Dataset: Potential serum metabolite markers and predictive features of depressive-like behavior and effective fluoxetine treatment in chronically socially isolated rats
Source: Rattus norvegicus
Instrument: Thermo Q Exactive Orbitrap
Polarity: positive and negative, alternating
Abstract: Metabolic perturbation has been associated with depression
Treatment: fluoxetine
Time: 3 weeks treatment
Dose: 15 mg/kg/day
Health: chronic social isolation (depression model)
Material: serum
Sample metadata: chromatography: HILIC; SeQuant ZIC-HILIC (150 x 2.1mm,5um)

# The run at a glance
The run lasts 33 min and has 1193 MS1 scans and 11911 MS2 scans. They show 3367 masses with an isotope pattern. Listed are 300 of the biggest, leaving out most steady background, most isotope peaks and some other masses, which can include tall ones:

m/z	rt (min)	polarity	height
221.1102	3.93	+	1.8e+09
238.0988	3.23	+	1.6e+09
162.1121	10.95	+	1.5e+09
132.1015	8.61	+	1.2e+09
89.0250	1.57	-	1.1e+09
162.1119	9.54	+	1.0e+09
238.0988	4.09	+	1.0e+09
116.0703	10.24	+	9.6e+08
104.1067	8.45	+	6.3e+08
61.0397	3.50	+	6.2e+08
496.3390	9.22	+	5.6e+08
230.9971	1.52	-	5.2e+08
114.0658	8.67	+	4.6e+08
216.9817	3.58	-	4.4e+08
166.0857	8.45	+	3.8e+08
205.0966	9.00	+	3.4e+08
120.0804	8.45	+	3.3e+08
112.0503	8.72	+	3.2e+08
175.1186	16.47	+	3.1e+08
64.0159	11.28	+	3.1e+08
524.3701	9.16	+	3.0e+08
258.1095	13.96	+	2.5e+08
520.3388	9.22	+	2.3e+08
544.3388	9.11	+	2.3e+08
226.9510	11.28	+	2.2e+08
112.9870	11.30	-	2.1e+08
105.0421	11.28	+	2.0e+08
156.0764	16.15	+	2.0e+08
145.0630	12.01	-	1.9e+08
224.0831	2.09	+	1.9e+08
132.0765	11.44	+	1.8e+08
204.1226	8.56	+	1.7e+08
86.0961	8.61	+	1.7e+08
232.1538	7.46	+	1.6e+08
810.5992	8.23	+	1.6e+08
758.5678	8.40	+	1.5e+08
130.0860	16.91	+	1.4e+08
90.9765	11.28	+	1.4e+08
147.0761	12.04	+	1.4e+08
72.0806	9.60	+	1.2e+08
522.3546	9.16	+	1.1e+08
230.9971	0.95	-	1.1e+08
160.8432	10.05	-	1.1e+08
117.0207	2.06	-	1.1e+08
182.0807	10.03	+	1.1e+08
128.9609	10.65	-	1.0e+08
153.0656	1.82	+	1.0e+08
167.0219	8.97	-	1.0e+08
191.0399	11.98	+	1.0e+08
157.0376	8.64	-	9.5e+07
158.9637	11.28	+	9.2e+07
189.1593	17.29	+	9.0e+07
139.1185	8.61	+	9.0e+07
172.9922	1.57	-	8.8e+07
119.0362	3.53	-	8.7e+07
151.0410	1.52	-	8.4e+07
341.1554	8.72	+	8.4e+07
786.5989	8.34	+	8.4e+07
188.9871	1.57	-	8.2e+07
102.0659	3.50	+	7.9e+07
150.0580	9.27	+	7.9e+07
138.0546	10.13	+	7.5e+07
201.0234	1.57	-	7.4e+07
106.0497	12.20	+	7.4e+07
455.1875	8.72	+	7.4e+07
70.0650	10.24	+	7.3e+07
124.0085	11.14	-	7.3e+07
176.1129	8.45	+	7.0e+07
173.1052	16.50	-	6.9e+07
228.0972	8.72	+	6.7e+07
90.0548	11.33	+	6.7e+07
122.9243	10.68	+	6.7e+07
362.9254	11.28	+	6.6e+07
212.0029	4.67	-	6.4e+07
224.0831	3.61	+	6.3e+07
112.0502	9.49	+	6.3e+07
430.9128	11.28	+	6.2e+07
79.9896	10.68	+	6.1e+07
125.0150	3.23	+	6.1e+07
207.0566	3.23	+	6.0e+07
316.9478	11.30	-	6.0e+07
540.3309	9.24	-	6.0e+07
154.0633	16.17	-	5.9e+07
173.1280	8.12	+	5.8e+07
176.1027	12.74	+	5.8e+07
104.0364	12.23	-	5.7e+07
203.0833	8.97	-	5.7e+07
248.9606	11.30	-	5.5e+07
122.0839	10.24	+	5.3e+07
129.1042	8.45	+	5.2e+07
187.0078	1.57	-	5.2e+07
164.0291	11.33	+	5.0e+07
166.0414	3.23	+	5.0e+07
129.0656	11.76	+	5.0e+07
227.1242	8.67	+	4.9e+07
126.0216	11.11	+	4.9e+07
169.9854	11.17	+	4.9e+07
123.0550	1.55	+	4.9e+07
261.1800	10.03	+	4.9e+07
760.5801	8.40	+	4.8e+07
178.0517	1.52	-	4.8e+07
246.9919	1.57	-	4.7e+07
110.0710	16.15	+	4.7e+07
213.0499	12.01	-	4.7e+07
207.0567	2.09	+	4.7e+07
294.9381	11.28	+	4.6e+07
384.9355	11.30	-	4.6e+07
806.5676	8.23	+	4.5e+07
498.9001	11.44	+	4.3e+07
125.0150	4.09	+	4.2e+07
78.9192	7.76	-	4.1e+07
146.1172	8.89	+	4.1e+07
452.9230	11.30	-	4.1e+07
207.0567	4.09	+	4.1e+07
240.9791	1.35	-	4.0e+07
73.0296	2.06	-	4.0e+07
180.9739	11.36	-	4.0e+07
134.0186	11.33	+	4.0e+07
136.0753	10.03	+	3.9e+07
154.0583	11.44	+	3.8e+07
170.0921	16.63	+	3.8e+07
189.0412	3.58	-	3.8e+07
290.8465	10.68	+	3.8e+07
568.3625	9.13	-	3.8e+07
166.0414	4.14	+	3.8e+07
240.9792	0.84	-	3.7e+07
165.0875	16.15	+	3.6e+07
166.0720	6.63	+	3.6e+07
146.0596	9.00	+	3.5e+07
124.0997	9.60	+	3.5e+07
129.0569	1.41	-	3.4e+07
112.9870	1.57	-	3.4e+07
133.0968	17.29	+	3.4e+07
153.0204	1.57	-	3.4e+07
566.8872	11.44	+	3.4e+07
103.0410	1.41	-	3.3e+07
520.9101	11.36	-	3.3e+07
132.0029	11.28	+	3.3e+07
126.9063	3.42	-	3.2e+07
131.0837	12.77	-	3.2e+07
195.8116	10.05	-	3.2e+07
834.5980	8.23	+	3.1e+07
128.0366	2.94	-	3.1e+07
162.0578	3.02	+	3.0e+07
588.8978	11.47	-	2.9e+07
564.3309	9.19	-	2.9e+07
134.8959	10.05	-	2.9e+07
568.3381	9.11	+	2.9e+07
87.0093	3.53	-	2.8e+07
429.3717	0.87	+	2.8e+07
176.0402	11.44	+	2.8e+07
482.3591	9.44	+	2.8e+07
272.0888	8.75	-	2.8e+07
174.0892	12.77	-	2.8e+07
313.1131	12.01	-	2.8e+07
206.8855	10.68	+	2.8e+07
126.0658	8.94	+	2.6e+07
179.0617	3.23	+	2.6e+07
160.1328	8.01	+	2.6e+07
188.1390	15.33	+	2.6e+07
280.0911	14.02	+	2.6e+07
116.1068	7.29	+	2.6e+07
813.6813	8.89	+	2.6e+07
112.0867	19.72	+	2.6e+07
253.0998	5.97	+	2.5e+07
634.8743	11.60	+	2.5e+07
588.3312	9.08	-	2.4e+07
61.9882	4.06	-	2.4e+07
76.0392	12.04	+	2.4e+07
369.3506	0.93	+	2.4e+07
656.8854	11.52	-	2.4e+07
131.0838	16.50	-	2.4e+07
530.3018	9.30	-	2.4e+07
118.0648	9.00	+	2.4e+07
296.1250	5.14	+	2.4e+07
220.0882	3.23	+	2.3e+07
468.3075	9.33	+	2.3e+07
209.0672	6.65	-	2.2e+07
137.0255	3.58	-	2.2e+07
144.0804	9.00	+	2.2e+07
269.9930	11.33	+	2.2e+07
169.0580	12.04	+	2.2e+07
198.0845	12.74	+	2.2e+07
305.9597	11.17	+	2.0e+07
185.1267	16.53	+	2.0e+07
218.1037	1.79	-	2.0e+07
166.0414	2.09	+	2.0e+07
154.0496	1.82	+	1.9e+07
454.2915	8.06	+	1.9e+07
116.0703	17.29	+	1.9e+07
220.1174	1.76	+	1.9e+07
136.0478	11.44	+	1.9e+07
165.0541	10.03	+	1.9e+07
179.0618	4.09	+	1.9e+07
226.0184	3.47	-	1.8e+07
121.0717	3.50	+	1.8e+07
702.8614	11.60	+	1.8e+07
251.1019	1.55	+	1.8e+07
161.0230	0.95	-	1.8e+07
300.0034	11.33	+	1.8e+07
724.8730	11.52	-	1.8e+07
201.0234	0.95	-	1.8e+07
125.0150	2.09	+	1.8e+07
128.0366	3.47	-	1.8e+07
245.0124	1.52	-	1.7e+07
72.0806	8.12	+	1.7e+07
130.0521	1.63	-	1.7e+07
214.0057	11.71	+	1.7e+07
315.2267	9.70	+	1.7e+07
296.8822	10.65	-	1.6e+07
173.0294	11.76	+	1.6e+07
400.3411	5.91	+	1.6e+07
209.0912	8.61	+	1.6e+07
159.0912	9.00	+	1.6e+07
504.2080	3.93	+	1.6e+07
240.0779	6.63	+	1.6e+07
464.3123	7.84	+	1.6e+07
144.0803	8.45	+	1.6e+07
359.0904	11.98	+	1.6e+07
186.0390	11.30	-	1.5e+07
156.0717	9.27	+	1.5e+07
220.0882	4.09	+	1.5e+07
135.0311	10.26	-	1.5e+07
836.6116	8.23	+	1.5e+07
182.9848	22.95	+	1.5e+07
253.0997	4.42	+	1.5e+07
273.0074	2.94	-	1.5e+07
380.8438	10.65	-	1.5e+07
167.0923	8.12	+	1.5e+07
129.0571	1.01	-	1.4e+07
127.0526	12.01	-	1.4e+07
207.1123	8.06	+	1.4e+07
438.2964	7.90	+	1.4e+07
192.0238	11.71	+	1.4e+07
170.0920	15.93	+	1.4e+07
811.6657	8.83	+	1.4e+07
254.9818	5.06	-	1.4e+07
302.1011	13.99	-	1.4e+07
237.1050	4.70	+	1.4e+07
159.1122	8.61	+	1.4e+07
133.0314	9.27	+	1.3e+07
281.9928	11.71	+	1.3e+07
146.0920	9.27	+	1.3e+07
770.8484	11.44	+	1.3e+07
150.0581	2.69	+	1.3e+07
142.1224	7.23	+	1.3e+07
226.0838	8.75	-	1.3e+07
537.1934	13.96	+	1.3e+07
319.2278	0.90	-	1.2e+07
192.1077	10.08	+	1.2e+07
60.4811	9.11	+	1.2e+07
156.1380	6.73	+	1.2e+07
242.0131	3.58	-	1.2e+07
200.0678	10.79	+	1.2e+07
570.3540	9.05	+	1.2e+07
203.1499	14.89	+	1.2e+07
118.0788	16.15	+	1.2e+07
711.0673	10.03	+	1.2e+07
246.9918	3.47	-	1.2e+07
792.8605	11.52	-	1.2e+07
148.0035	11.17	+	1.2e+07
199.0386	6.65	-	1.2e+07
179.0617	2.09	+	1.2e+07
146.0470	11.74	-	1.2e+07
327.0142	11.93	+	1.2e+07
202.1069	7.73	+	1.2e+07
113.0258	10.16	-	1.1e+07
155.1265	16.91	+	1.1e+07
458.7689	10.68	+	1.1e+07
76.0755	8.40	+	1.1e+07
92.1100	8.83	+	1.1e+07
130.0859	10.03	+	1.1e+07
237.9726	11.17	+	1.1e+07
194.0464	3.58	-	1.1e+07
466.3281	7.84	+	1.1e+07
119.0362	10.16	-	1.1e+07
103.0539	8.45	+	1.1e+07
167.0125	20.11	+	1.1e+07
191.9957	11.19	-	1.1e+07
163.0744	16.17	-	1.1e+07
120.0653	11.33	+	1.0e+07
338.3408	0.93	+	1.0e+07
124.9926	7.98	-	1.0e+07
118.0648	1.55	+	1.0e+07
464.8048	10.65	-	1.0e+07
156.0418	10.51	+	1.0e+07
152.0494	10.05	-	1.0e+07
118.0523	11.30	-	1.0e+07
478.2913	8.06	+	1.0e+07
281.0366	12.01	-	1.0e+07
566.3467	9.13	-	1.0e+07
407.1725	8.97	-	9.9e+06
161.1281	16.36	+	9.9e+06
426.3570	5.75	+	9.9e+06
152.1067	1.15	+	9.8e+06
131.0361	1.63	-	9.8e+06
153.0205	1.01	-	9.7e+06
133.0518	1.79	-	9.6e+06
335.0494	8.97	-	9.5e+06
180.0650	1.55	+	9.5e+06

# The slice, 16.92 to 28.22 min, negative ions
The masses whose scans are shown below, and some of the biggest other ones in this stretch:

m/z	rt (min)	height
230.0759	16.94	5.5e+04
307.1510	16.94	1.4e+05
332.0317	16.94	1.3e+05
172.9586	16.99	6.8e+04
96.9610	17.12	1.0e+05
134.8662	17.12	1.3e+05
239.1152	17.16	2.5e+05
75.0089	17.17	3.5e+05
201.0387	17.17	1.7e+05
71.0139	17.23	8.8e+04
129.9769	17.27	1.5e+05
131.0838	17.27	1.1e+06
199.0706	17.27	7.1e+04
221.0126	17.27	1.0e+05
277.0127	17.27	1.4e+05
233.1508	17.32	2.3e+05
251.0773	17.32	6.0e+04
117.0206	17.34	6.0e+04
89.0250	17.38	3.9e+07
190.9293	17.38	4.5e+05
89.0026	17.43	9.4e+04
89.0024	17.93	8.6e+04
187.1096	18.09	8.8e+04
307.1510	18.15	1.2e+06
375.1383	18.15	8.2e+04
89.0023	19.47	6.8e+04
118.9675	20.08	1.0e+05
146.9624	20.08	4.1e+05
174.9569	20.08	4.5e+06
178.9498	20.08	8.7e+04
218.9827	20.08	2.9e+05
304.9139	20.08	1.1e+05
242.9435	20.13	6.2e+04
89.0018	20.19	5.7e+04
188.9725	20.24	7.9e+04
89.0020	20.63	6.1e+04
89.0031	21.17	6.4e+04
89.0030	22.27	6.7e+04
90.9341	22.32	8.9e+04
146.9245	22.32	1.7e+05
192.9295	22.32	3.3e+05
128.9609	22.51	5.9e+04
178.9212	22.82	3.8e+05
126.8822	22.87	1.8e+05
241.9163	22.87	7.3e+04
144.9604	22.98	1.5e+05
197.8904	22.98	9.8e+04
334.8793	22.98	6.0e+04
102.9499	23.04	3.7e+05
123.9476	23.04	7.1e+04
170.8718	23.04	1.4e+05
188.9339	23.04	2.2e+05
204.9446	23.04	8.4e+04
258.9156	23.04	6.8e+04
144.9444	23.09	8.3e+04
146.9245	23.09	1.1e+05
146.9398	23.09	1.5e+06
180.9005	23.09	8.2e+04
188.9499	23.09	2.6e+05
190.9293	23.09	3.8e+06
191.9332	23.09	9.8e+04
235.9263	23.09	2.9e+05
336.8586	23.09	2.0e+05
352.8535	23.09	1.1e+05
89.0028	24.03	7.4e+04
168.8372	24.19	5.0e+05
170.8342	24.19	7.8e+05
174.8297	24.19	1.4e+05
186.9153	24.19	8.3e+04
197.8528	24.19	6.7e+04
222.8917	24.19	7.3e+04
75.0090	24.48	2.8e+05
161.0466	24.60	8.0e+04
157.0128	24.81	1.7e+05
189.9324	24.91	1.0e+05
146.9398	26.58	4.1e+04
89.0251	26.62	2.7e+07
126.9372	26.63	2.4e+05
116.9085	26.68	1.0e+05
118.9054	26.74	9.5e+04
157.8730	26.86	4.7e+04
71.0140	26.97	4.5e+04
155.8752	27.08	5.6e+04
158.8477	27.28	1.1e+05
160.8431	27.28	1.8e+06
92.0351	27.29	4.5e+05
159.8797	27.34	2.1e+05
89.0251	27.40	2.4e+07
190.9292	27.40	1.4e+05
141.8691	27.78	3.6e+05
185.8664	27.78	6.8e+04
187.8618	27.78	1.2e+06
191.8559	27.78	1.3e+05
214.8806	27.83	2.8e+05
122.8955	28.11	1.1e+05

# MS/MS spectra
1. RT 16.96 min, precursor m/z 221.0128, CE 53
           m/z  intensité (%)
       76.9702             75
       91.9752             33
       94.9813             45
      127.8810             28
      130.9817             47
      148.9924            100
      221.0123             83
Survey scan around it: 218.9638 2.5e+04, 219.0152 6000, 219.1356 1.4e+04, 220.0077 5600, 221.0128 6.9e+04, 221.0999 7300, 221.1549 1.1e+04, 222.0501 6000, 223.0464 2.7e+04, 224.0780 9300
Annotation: Reads as inorganic or metal-containing ion. (p = 0.80)

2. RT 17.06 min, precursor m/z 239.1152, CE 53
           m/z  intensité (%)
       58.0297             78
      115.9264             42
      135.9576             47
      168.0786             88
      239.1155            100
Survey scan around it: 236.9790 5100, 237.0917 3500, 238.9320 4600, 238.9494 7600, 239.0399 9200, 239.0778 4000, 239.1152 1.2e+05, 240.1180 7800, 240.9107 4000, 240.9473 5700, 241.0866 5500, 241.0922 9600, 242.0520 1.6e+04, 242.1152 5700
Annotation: Ion C10H15N4O3-, likely [M-H]- of C10H16N4O3; structure open. A better scan would help confirm this. (p = 0.83).
Ranked candidates for C10H16N4O3 [M-H]-: Anserine, Cn1cncc1CC(NC(=O)CCN)C(=O)O, p=33%; Balenine, Cn1cnc(CC(NC(=O)CCN)C(=O)O)c1, p=5%; none of these, p=62%
Peaks: 58.0297 C2H4NO-; 168.0786 C7H10N3O2- (loss of C3H5NO); 239.1155 precursor

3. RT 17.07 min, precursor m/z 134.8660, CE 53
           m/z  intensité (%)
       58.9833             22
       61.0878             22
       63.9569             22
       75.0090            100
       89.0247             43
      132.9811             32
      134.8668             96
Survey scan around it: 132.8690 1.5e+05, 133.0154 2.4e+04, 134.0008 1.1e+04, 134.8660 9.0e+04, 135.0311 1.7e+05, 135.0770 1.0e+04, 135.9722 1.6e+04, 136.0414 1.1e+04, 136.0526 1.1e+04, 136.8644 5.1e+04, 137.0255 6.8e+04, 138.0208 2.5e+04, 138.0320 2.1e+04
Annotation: Formula: undetermined. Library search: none. The spectrum may be mixed.

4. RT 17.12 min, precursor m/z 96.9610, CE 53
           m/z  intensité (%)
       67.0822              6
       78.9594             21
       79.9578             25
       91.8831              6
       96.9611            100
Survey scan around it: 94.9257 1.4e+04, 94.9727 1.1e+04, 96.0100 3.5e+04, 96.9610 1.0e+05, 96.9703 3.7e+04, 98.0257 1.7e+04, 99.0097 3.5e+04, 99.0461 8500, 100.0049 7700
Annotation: Reads as inorganic or metal-containing ion. (p = 0.65)

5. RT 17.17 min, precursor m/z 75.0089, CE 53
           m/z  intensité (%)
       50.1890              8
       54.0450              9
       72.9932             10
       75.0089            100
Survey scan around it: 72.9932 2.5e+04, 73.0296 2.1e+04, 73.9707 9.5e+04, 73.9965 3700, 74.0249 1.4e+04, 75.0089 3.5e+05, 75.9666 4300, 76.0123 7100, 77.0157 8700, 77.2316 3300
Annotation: The ion is C2H3O3-.

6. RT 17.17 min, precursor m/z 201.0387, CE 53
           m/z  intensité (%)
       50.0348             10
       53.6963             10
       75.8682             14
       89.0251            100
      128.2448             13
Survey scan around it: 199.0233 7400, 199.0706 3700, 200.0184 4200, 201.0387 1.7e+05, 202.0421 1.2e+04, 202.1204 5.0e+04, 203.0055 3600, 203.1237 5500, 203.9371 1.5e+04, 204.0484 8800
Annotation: Ion formula probably C7H6N4NaO2-. Another ion of the same compound would help confirm this. (p = 0.87)

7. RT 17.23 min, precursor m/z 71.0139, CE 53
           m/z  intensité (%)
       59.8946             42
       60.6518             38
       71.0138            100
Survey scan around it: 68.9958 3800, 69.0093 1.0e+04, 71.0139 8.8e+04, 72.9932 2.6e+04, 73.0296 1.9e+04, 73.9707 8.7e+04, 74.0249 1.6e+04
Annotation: Ion formula probably C3H3O2-. Another ion of the same compound would help confirm this.

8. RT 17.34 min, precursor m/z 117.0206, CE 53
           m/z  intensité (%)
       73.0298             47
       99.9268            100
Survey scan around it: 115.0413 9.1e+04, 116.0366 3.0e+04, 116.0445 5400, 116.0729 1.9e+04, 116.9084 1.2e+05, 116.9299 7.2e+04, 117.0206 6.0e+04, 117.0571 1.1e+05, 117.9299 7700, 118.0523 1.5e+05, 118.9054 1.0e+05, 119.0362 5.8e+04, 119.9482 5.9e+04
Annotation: Ion formula probably C5HN4-. Another ion of the same compound would help confirm this. The spectrum may be mixed.

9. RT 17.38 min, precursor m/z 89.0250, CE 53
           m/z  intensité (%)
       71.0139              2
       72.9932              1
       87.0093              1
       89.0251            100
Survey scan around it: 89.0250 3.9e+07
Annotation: Ion C3H5O3-, likely [M-H]- of C3H6O3; structure open. (p = 0.84).
Ranked candidates for C3H6O3 [M-H]-: Lactic acid, CC(O)C(=O)O, p=17%; 1,1-dihydroxypropan-2-one, CC(=O)C(O)O, p=8%; Dihydroxyacetone, O=C(CO)CO, p=6%; prop-2-ene-1,1,2-triol, C=C(O)C(O)O, p=5%; 3,3-dihydroxypropanal, O=CCC(O)O, p=4%; none of these, p=60%
Peaks: 71.0139 C3H3O2- (loss of H2O); 72.9932 C2HO3- (loss of CH4); 89.0251 precursor

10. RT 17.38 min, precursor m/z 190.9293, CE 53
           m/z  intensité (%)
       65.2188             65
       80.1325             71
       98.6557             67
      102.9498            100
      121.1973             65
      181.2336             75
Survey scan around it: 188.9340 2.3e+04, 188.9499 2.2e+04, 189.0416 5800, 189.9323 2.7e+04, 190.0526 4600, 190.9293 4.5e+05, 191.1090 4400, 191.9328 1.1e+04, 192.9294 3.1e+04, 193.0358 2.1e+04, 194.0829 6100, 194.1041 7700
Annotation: Reads as inorganic or metal-containing ion. A better scan would help confirm this. (p = 0.78)

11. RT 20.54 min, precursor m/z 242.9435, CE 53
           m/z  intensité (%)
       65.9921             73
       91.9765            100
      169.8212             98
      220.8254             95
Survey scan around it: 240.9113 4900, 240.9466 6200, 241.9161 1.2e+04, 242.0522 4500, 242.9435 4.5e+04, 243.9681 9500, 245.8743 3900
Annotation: Reads as inorganic or metal-containing ion. (p = 0.65)

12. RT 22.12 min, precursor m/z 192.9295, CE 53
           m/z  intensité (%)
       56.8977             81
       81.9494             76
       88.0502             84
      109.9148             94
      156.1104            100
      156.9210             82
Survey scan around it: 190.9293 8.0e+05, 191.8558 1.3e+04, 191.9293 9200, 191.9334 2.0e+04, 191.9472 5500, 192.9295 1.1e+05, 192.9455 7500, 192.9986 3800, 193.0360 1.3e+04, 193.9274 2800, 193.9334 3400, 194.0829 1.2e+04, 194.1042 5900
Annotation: Reads as inorganic or metal-containing ion. (p = 0.65)

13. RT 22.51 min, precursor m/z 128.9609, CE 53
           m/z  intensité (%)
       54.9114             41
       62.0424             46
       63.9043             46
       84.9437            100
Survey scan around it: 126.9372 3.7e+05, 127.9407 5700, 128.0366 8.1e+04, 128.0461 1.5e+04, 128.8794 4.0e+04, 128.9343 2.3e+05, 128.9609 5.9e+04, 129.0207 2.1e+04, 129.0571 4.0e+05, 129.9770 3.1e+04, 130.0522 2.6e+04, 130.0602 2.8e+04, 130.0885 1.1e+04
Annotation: Reads as inorganic or metal-containing ion. (p = 0.65) The spectrum may be mixed.

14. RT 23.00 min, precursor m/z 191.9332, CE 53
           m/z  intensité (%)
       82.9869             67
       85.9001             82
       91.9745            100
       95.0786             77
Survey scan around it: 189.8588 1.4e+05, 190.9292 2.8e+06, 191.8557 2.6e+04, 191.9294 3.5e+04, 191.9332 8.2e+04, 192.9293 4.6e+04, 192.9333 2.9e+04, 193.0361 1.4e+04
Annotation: Reads as inorganic or metal-containing ion. (p = 0.65)

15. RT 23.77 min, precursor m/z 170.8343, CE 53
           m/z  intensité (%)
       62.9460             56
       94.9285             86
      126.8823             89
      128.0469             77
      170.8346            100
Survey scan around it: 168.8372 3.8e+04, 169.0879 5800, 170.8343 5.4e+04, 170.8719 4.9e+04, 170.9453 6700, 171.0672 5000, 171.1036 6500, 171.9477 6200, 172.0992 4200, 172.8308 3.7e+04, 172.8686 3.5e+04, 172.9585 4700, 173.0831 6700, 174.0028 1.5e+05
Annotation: Reads as inorganic or metal-containing ion. (p = 0.65) The spectrum may be mixed.

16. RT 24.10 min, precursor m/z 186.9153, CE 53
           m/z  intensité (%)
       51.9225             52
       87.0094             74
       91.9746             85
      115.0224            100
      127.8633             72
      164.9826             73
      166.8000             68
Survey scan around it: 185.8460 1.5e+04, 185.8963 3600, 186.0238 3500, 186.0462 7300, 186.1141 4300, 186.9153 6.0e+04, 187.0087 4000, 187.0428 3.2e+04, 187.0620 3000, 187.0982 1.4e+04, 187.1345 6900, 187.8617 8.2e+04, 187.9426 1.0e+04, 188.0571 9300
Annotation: Reads as inorganic or metal-containing ion. (p = 0.65) The spectrum may be mixed.

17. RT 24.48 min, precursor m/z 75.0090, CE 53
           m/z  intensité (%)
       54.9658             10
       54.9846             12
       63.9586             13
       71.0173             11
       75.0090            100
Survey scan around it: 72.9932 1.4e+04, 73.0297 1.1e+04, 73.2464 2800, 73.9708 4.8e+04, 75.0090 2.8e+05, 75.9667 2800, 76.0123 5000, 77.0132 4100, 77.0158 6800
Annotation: Reads as inorganic or metal-containing ion. (p = 0.65)

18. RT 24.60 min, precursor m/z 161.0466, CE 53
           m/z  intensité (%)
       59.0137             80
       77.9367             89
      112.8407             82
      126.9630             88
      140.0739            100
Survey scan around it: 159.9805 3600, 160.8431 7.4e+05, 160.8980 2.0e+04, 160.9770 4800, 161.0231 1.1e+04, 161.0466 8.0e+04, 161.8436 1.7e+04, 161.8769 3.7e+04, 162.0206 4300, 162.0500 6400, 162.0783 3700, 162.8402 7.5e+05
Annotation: Ion formula probably C7H5N4O-. The spectrum may be mixed.

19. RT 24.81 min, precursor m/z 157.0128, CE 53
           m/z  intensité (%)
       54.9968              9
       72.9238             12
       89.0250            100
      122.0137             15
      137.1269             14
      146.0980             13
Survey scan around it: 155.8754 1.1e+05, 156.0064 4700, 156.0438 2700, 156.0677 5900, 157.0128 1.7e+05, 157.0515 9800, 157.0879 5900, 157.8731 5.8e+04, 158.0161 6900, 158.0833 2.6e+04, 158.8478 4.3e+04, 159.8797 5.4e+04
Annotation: Formula: undetermined. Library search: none.

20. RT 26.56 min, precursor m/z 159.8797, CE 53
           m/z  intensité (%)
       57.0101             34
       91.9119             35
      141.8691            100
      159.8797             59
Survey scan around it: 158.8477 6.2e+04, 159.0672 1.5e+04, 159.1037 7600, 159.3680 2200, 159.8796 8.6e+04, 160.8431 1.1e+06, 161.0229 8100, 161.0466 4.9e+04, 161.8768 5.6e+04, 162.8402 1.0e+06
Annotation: Reads as inorganic or metal-containing ion. A better scan would help confirm this. (p = 0.78)

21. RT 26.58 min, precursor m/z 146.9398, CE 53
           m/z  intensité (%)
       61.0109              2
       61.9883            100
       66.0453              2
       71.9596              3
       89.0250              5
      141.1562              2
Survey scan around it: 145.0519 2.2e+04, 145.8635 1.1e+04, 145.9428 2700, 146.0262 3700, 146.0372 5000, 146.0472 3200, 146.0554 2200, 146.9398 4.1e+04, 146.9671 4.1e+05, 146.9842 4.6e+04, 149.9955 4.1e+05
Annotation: Reads as inorganic or metal-containing ion. A better scan would help confirm this. (p = 0.78) The spectrum may be mixed.

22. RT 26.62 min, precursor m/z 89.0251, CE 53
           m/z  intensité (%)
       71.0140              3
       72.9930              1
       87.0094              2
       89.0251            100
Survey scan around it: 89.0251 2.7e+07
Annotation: Ion C3H5O3-, likely [M-H]- of C3H6O3; structure open. (p = 0.84).
Ranked candidates for C3H6O3 [M-H]-: Lactic acid, CC(O)C(=O)O, p=17%; 1,1-dihydroxypropan-2-one, CC(=O)C(O)O, p=8%; Dihydroxyacetone, O=C(CO)CO, p=6%; prop-2-ene-1,1,2-triol, C=C(O)C(O)O, p=5%; 3,3-dihydroxypropanal, O=CCC(O)O, p=4%; none of these, p=60%
Peaks: 71.0140 C3H3O2- (loss of H2O); 72.9930 C2HO3- (loss of CH4); 89.0251 precursor

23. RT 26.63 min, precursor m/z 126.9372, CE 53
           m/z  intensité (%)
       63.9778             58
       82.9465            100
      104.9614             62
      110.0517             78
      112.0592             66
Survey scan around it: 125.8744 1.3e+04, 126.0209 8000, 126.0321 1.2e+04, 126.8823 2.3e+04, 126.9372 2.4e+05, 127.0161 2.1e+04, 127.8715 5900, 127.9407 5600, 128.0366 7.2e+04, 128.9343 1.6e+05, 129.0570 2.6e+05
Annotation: Reads as inorganic or metal-containing ion. (p = 0.65)

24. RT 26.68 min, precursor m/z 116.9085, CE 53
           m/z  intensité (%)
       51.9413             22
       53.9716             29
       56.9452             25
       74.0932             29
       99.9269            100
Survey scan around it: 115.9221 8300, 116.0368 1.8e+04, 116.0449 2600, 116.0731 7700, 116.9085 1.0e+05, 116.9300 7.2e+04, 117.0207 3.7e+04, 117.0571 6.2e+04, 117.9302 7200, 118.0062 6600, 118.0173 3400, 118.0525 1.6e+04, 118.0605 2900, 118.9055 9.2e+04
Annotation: Reads as inorganic or metal-containing ion. (p = 0.65) The spectrum may be mixed.

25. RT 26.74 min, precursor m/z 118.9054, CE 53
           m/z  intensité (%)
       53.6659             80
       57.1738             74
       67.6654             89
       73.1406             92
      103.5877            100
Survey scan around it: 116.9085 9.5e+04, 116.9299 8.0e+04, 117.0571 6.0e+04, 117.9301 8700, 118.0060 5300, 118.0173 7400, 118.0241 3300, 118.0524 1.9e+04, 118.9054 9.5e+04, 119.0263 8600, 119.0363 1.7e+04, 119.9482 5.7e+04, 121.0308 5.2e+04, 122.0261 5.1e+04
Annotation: Reads as inorganic or metal-containing ion. A better scan would help confirm this. (p = 0.77)

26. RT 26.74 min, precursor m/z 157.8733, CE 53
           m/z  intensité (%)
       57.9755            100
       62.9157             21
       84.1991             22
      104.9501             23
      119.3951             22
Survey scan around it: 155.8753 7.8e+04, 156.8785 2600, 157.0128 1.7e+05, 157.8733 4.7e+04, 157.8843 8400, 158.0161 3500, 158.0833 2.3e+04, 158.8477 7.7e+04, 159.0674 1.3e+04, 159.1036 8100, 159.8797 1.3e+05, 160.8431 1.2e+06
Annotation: Reads as inorganic or metal-containing ion. A better scan would help confirm this. (p = 0.78)

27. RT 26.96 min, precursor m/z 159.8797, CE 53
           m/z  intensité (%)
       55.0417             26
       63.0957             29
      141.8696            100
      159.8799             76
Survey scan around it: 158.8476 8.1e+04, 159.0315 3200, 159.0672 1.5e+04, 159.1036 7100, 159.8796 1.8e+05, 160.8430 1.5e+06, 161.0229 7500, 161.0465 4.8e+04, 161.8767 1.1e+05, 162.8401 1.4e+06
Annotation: Reads as inorganic or metal-containing ion. A better scan would help confirm this. (p = 0.78)

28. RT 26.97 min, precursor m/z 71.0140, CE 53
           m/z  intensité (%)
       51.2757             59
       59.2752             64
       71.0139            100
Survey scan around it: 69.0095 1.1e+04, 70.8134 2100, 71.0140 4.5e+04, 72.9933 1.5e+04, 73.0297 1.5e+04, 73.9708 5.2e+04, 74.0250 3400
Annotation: Ion formula probably C3H3O2-. Another ion of the same compound would help confirm this. Much of the strong signal is not assigned to this ion.

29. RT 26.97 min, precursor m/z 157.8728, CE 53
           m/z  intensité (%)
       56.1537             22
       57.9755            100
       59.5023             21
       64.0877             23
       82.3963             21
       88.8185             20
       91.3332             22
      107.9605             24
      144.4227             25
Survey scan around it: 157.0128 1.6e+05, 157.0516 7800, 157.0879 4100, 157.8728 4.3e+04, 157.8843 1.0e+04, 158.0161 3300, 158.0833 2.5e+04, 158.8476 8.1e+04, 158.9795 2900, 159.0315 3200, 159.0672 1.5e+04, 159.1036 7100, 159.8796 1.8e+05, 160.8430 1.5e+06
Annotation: Reads as inorganic or metal-containing ion. A better scan would help confirm this. (p = 0.78)

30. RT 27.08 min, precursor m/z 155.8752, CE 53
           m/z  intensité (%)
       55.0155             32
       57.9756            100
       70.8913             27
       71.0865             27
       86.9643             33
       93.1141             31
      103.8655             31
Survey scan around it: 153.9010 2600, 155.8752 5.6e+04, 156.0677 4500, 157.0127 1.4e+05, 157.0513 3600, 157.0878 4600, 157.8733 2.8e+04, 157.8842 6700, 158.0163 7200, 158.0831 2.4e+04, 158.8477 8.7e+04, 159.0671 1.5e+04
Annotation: Reads as inorganic or metal-containing ion. (p = 0.65)

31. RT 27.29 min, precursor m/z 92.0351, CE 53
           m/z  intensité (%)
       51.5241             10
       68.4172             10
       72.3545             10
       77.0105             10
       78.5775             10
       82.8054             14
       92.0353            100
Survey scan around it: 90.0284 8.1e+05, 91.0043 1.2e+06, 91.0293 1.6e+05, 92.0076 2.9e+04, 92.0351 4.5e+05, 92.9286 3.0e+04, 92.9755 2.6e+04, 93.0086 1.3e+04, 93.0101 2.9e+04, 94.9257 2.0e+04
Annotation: Ion formula probably C2H6NO3-. A better scan would help confirm this.

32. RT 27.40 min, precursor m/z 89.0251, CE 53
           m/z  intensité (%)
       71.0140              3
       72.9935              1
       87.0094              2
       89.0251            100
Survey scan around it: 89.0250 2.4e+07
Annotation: Ion C3H5O3-, likely [M-H]- of C3H6O3; structure open. (p = 0.84).
Ranked candidates for C3H6O3 [M-H]-: Lactic acid, CC(O)C(=O)O, p=17%; 1,1-dihydroxypropan-2-one, CC(=O)C(O)O, p=8%; Dihydroxyacetone, O=C(CO)CO, p=6%; prop-2-ene-1,1,2-triol, C=C(O)C(O)O, p=5%; 3,3-dihydroxypropanal, O=CCC(O)O, p=4%; none of these, p=60%
Peaks: 71.0140 C3H3O2- (loss of H2O); 72.9935 C2HO3- (loss of CH4); 89.0251 precursor

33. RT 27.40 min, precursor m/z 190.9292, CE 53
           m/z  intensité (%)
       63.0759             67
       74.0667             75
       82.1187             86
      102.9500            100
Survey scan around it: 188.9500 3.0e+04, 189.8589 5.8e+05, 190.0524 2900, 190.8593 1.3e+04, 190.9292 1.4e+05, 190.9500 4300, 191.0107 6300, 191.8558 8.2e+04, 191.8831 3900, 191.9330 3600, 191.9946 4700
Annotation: Reads as inorganic or metal-containing ion. A better scan would help confirm this. (p = 0.78)

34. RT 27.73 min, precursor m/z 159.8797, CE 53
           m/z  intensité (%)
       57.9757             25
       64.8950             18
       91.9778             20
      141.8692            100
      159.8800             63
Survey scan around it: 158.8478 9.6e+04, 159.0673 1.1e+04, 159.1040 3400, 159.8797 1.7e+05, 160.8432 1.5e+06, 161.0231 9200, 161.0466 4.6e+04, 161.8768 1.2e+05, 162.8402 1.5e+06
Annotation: Reads as inorganic or metal-containing ion. (p = 0.65)

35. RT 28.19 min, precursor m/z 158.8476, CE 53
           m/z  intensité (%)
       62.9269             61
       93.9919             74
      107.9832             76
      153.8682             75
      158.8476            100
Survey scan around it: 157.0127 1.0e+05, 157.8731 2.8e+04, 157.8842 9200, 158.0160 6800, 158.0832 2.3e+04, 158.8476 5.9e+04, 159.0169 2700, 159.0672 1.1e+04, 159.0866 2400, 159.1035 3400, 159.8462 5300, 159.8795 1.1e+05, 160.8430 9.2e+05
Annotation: Reads as inorganic or metal-containing ion. (p = 0.65)

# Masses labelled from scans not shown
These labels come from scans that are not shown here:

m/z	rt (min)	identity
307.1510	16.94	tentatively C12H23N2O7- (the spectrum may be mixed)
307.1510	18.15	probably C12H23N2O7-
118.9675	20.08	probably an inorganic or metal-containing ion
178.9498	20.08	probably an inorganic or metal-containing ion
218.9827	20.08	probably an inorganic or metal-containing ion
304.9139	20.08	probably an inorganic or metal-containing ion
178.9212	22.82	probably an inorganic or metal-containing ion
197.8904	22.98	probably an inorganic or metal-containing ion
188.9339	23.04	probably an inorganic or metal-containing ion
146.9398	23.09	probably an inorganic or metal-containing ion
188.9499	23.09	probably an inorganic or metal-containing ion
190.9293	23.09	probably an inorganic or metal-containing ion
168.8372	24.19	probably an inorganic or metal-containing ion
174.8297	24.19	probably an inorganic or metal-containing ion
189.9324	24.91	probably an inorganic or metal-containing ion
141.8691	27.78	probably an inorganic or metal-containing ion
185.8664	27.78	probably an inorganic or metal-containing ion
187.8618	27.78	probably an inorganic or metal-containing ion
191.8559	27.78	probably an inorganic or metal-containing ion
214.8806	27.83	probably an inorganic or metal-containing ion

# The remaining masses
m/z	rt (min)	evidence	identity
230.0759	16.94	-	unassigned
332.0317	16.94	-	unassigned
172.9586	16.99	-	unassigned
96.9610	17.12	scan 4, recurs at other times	probably an inorganic or metal-containing ion (perhaps background, or a peak's tail)
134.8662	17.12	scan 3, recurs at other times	unassigned (perhaps background, or a peak's tail)
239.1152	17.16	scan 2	probably C10H16N4O3 [M-H]-
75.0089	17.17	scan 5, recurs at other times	probably C2H3O3- (perhaps background, or a peak's tail)
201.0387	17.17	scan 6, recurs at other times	tentatively C7H6N4NaO2- (perhaps background, or a peak's tail)
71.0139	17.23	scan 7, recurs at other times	tentatively C3H3O2- (perhaps background, or a peak's tail)
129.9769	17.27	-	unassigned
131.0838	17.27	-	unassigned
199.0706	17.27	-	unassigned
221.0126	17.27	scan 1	probably an inorganic or metal-containing ion
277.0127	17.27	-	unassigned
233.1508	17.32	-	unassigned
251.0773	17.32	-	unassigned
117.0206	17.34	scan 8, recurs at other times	tentatively C5HN4- (the spectrum may be mixed) (perhaps background, or a peak's tail)
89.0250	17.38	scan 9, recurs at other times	probably C3H6O3 [M-H]- (perhaps background, or a peak's tail)
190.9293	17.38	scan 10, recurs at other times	probably an inorganic or metal-containing ion (perhaps background, or a peak's tail)
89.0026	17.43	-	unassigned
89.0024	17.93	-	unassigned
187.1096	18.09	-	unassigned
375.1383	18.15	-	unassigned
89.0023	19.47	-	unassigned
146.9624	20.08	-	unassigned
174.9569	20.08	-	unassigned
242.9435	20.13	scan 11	probably an inorganic or metal-containing ion
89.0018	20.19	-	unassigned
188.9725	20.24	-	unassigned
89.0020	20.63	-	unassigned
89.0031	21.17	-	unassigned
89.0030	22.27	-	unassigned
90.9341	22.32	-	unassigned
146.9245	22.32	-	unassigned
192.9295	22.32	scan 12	probably an inorganic or metal-containing ion
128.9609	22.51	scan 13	probably an inorganic or metal-containing ion
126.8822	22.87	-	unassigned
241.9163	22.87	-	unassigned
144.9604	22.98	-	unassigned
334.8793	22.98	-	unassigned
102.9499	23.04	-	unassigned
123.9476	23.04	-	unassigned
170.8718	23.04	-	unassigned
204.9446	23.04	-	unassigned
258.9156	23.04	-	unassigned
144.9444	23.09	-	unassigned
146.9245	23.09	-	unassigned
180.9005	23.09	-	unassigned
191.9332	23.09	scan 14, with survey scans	probably an isotope peak of 190.9293
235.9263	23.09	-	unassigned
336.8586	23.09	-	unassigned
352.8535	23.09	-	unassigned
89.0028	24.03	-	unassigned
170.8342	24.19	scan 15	probably an inorganic or metal-containing ion
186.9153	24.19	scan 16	probably an inorganic or metal-containing ion
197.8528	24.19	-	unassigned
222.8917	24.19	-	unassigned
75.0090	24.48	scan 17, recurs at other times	probably an inorganic or metal-containing ion (perhaps background, or a peak's tail)
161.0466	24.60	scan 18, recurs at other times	tentatively C7H5N4O- (the spectrum may be mixed) (perhaps background, or a peak's tail)
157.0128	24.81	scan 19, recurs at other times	unassigned (perhaps background, or a peak's tail)
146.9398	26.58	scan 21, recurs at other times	probably an inorganic or metal-containing ion (perhaps background, or a peak's tail)
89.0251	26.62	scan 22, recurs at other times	probably C3H6O3 [M-H]- (perhaps background, or a peak's tail)
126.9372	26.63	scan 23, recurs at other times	probably an inorganic or metal-containing ion (perhaps background, or a peak's tail)
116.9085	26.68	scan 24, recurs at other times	probably an inorganic or metal-containing ion (perhaps background, or a peak's tail)
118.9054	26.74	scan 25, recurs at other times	probably an inorganic or metal-containing ion (perhaps background, or a peak's tail)
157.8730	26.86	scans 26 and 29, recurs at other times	probably an inorganic or metal-containing ion (perhaps background, or a peak's tail)
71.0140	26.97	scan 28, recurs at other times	tentatively C3H3O2- (the spectrum may be mixed) (perhaps background, or a peak's tail)
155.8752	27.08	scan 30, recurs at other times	probably an inorganic or metal-containing ion (perhaps background, or a peak's tail)
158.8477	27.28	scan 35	probably an inorganic or metal-containing ion
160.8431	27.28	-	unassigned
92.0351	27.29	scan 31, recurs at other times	tentatively C2H6NO3- (perhaps background, or a peak's tail)
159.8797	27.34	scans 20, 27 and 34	probably an inorganic or metal-containing ion
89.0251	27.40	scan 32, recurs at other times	probably C3H6O3 [M-H]- (perhaps background, or a peak's tail)
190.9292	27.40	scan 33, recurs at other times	probably an inorganic or metal-containing ion (perhaps background, or a peak's tail)
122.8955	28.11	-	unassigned